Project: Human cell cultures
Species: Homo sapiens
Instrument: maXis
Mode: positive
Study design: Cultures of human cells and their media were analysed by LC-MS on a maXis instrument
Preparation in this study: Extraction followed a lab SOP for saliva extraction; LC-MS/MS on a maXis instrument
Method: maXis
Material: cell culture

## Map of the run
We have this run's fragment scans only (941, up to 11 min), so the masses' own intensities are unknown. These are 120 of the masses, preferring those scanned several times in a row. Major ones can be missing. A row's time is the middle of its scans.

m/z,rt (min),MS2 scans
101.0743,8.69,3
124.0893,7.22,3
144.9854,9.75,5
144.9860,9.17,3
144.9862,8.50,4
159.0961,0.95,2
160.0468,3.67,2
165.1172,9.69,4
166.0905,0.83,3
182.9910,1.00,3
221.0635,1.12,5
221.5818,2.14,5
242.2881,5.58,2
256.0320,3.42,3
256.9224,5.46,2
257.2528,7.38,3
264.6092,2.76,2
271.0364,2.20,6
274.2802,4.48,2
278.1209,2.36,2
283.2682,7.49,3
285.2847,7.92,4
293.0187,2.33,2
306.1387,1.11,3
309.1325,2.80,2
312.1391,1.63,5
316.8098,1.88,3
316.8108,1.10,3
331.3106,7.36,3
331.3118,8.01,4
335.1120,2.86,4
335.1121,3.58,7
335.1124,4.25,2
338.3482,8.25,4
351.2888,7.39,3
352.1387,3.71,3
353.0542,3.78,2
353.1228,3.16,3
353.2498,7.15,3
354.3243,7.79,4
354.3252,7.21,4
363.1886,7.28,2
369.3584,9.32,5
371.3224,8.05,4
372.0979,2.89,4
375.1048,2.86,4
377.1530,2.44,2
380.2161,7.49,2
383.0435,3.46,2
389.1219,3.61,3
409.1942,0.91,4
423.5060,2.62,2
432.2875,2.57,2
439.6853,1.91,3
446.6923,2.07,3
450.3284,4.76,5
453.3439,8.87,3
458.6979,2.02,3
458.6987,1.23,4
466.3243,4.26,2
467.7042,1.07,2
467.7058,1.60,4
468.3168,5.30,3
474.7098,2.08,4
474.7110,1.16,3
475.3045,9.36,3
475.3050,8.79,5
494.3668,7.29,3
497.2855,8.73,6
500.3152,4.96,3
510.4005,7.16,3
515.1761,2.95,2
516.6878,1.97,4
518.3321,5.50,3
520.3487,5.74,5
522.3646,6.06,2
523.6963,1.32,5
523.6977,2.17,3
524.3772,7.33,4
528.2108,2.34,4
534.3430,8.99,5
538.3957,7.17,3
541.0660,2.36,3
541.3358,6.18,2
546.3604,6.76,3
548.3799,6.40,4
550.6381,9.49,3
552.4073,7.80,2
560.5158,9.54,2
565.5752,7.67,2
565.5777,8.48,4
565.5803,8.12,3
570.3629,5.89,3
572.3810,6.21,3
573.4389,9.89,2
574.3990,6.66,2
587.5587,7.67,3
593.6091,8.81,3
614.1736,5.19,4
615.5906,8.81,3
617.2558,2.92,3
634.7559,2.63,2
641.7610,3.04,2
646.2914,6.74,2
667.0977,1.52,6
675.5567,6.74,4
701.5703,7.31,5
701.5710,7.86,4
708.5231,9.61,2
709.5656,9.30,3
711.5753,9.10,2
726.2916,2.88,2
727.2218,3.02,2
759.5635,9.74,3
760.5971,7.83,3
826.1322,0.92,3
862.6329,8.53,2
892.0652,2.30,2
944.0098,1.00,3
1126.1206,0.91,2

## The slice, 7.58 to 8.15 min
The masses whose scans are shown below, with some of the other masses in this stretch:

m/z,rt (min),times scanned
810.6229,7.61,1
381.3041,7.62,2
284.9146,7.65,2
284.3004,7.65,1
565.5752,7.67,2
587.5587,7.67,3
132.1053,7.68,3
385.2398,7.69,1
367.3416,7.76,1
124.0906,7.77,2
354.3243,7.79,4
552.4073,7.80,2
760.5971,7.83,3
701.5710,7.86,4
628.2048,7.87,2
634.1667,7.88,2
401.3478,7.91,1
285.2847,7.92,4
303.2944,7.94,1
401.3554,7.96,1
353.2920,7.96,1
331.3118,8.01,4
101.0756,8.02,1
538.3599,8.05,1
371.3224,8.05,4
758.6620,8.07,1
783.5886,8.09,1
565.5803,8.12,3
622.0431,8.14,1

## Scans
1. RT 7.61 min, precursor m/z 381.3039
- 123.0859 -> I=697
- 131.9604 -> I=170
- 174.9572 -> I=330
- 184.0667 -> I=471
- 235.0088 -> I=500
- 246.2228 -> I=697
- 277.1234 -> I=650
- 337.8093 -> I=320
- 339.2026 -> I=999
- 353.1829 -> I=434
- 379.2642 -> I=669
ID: Ion formula probably C21H42NaO4+. Another ion of the same compound would help confirm this.

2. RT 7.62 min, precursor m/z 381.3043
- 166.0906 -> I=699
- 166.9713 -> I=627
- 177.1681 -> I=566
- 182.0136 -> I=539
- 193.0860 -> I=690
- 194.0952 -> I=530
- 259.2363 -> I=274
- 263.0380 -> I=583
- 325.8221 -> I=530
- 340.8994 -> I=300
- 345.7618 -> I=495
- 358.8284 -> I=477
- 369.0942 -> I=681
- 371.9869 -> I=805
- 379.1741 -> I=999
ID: Ion formula probably C21H42NaO4+. Another ion of the same compound would help confirm this. Some main peaks are unassigned, so the spectrum may be mixed.

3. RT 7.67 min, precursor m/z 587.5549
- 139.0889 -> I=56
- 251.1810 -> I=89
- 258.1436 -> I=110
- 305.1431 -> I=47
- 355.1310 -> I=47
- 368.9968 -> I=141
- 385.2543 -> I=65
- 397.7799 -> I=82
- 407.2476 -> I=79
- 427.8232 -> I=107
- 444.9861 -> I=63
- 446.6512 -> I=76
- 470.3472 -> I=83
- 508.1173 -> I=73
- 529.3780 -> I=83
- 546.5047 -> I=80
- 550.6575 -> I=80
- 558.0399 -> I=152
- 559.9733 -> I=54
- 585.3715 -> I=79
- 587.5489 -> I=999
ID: Ion formula C36H72N2NaO2+; adduct and structure open. Another ion of the same compound would help confirm this.

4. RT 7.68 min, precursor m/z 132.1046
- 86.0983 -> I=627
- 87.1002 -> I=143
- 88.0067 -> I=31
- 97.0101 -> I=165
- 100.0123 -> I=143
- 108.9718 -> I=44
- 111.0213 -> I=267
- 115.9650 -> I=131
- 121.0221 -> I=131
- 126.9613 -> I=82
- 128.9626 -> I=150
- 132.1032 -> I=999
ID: Mass differences fit CH2O2 to 86.0983. Small ions: 86.0983 C5H12N+. Possible markers: 86.0983 (leucine or isoleucine immonium).

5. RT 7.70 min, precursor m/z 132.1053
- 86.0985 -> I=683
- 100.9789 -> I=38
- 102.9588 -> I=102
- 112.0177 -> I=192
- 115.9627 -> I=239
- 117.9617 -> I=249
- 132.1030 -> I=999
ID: Mass differences fit CH2O2 to 86.0985. Small ions: 86.0985 C5H12N+. Possible markers: 86.0985 (leucine or isoleucine immonium).

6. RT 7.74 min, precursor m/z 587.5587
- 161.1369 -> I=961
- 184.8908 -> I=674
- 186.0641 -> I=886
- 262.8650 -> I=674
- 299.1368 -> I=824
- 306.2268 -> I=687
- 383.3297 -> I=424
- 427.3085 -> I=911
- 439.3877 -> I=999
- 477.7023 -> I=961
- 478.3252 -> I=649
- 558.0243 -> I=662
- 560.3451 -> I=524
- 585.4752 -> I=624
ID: Ion formula probably C36H72N2NaO2+. Another ion of the same compound would help confirm this.

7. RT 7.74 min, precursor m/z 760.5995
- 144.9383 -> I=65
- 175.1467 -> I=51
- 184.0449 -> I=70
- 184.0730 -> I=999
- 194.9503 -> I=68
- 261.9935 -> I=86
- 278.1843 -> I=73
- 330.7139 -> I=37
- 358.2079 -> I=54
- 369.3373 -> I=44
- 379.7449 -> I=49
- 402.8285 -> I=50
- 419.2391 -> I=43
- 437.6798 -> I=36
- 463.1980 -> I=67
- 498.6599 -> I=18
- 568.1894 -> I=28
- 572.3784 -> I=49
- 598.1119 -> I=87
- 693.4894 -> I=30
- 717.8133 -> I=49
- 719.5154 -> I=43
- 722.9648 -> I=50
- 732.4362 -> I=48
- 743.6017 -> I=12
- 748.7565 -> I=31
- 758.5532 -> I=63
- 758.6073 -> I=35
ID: C42H83NO8P+; most likely C42H82NO8P as [M+H]+. No structure assigned. Likely class: Glycerophospholipids. A better scan would help confirm this.
Annotated peaks:
369.3373: C23H45O3+
184.0730: C5H15NO4P+

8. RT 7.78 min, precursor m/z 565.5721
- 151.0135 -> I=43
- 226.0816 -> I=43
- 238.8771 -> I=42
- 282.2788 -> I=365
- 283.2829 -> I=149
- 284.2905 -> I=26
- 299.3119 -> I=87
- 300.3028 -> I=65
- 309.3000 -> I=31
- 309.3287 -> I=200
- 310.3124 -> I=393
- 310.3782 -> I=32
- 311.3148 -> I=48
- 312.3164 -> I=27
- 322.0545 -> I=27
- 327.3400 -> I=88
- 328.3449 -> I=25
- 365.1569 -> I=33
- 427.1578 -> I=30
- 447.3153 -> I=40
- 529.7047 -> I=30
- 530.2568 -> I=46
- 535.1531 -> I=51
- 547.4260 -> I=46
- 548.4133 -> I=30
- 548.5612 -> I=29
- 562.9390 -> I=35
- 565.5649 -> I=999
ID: Ion formula probably C36H73N2O2+.
Annotated peaks:
565.5649: C36H73N2O2+ (precursor)
327.3400: C20H43N2O+
310.3124: C20H40NO+
309.3287: C20H41N2+
282.2788: C18H36NO+
Chance of each structure for C36H72N2O2 [M+H]+:
N-[2-(hexadecanoylamino)ethyl]octadecanamide, CCCCCCCCCCCCCCCCCC(=O)NCCNC(=O)CCCCCCCCCCCCCCC 0.21
N-[4-(hexadecanoylamino)butyl]hexadecanamide, CCCCCCCCCCCCCCCC(=O)NCCCCNC(=O)CCCCCCCCCCCCCCC 0.06
none of these 0.73

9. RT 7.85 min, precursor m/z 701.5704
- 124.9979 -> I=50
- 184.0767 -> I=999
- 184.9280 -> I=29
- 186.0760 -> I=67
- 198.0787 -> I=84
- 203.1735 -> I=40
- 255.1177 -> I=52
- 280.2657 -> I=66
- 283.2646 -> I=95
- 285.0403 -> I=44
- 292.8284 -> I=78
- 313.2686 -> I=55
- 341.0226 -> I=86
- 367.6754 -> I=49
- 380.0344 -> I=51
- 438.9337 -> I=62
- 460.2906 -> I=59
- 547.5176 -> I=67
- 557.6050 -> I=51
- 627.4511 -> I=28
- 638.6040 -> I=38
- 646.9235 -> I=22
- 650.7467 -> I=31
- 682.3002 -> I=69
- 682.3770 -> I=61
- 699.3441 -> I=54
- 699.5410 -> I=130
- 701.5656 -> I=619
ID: Likely the lipid SM 34:2;O2 (C39H77N2O6P, [M+H]+). A better scan would help confirm this.
Annotated peaks:
701.5656: C39H78N2O6P+ (precursor)
283.2646: C18H35O2+
280.2657: C18H34NO+
184.0767: C12H10NO+
124.9979: C4HN2O3+

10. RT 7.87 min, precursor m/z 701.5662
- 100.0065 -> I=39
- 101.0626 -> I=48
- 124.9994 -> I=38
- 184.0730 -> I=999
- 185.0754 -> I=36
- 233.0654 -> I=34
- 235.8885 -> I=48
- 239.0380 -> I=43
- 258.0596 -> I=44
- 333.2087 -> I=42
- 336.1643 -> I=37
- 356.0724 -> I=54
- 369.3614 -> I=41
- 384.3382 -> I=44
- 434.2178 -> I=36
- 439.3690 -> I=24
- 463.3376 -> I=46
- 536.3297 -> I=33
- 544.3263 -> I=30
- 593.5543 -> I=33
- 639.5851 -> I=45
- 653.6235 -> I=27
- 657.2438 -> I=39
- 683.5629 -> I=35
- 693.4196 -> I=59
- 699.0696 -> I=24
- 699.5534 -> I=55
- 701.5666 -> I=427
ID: SM 34:2;O2, C39H77N2O6P, [M+H]+; sphingomyelin by its class-specific fragments.
Annotated peaks:
701.5666: C39H78N2O6P+ (precursor)
184.0730: C5H15NO4P+

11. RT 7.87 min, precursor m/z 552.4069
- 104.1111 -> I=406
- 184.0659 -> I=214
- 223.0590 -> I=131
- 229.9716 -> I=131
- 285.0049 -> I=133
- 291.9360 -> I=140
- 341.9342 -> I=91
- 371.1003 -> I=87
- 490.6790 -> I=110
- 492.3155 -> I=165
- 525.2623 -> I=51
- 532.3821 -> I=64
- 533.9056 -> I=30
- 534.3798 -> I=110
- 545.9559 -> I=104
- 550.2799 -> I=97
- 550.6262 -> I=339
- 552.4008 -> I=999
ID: Ion formula C28H59NO7P+; adduct and structure open. A better scan would help confirm this.

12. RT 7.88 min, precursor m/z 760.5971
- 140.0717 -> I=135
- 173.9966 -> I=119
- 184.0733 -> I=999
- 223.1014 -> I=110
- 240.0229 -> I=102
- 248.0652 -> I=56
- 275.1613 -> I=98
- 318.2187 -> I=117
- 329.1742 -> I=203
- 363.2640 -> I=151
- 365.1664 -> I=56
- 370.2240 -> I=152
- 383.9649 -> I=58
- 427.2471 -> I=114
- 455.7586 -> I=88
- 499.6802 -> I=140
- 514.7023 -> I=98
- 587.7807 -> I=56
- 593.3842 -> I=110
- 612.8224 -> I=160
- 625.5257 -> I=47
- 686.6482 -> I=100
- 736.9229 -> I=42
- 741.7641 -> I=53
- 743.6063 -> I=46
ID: Likely the lipid PC 34:1 (C42H82NO8P, [M+H]+). A better scan would help confirm this.
Annotated peaks:
427.2471: C19H40O8P+
318.2187: C16H33NO3P+
184.0733: C5H15NO4P+
173.9966: C5H5NO4P+
140.0717: C7H10NO2+

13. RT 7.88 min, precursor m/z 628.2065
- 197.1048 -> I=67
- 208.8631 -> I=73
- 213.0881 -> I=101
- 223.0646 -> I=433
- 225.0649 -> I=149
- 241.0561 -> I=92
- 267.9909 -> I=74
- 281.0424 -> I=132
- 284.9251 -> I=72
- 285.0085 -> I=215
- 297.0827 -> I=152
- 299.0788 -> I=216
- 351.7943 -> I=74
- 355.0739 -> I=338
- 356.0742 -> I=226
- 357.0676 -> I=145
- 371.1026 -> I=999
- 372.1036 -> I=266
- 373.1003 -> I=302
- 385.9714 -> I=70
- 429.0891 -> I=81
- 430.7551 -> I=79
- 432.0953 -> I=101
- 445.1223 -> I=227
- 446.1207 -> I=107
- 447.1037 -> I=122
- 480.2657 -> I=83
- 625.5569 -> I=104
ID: Ranked ion formulas (unconfirmed): C31H34NO13+, score 0.26.

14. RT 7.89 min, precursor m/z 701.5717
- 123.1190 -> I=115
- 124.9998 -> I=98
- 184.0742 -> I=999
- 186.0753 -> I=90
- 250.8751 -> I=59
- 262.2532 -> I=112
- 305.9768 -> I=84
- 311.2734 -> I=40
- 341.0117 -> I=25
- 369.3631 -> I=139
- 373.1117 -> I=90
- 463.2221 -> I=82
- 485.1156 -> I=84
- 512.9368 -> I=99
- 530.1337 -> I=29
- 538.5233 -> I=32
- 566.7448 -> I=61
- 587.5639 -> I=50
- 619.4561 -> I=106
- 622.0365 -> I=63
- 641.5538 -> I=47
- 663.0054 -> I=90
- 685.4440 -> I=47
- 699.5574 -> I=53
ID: Likely the lipid SM 34:2;O2 (C39H77N2O6P, [M+H]+). A better scan would help confirm this.
Annotated peaks:
262.2532: C18H32N+
184.0742: C5H15NO4P+
123.1190: C9H15+

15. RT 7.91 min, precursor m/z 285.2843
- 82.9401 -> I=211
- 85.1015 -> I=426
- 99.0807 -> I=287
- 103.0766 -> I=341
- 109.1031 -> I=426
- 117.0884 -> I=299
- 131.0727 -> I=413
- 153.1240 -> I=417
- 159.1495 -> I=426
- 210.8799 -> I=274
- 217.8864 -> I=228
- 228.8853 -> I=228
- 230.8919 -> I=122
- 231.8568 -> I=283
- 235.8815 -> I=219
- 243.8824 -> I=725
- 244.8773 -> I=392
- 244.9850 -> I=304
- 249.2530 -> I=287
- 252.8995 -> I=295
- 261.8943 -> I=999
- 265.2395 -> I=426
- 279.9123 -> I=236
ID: Small ions: 85.1015 C6H13+.

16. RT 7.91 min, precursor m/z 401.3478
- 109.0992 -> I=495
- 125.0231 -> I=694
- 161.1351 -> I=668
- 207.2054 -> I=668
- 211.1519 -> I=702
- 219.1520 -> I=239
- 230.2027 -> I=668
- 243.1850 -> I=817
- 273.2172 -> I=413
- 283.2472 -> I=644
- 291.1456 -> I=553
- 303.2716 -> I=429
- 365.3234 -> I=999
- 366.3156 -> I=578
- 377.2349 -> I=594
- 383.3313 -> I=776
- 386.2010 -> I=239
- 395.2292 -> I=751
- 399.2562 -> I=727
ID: Ion formula probably C27H45O2+. A better scan would help confirm this.

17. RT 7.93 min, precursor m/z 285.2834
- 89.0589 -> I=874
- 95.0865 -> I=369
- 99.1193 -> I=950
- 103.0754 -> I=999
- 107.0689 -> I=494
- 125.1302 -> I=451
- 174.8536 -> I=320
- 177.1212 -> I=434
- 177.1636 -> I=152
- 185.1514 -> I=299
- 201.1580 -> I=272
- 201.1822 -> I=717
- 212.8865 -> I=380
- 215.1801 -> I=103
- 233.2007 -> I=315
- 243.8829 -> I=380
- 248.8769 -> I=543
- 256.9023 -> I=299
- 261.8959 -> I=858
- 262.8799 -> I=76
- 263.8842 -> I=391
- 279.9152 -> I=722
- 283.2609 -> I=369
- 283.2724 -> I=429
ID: Unknown.

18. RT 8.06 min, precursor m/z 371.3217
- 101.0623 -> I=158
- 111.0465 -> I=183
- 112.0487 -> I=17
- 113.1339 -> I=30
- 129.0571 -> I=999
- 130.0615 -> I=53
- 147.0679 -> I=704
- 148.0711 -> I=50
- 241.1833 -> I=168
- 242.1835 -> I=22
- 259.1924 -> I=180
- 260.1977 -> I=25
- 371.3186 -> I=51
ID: Ion formula C22H43O4+; adduct and structure open. A better scan would help confirm this. Some main peaks are unassigned, so the spectrum may be mixed.

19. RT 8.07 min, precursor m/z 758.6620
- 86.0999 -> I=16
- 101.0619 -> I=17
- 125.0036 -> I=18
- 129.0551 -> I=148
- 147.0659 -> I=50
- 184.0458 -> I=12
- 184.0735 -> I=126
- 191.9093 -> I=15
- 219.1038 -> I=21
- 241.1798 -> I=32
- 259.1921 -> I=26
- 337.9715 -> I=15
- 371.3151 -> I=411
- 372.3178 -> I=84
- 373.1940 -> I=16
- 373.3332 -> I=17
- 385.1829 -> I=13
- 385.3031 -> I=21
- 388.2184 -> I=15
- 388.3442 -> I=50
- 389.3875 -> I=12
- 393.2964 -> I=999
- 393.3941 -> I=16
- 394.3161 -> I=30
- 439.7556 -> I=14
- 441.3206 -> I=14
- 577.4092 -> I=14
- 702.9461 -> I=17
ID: Ion formula probably C44H88NO8+. Another ion of the same compound would help confirm this.

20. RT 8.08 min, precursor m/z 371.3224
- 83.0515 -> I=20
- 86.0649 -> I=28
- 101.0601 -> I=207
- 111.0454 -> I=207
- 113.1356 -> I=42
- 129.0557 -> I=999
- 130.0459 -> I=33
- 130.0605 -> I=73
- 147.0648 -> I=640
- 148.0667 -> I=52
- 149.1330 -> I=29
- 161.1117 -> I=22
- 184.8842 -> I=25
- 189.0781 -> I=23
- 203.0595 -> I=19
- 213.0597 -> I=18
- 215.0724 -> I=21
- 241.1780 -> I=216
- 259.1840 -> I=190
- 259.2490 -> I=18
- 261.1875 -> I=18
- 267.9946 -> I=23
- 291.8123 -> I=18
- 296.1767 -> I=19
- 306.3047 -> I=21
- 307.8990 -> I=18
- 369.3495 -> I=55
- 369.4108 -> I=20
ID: Tentatively Di(2-ethylhexyl) adipate, CCCCC(CC)COC(=O)CCCCC(=O)OCC(CC)CCCC (C22H42O4, [M+H]+). A better scan would help confirm this.
Annotated peaks:
147.0648: C6H11O4+
129.0557: C6H9O3+
111.0454: C6H7O2+
101.0601: C5H9O2+
Chance of each structure for C22H42O4 [M+H]+:
Di(2-ethylhexyl) adipate, CCCCC(CC)COC(=O)CCCCC(=O)OCC(CC)CCCC 0.52
Dioctyl adipate, CCCCCCCCOC(=O)CCCCC(=O)OCCCCCCCC 0.08
none of these 0.40

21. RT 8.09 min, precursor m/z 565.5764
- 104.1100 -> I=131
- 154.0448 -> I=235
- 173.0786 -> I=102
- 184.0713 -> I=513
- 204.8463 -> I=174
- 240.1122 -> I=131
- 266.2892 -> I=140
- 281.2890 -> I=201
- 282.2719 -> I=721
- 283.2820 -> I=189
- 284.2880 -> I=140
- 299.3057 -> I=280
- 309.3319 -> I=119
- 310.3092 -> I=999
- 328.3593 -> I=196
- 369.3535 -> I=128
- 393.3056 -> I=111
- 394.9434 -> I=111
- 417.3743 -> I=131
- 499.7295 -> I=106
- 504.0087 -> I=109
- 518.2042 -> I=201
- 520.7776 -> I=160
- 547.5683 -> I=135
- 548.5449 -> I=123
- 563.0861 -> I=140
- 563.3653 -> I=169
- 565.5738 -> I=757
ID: Mass differences fit NH3 to 548.5449, H2O to 547.5683.

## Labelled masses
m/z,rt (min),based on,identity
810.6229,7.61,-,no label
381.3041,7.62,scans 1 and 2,tentatively C21H42NaO4+
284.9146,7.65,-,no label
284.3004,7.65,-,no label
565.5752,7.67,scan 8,tentatively C36H73N2O2+
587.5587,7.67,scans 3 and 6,probably C36H72N2NaO2+
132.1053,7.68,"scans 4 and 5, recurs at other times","no label (perhaps background, or a peak's tail)"
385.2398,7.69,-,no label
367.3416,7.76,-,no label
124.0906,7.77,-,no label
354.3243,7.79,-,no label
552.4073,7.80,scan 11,probably C28H59NO7P+
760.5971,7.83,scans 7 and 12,"likely PC 34:1, C42H82NO8P [M+H]+"
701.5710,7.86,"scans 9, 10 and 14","likely SM 34:2;O2, C39H77N2O6P [M+H]+"
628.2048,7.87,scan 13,no label
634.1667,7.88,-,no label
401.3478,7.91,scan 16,tentatively C27H45O2+
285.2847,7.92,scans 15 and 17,no label
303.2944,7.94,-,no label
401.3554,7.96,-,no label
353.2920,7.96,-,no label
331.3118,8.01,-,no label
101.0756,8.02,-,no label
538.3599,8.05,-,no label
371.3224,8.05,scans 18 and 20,"tentatively Di(2-ethylhexyl) adipate, C22H42O4 [M+H]+, usually a lab contaminant"
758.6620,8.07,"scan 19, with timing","probably [2M+NH4]+ of the molecule that gives 371.3224 (tentatively Di(2-ethylhexyl) adipate), usually a lab contaminant"
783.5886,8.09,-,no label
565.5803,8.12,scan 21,no label
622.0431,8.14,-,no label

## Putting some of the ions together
- At 8.05 min, 2 masses probably come from one molecule, tentatively Di(2-ethylhexyl) adipate (C22H42O4), usually a lab contaminant: 371.3224 [M+H]+ and 758.6620 [2M+NH4]+.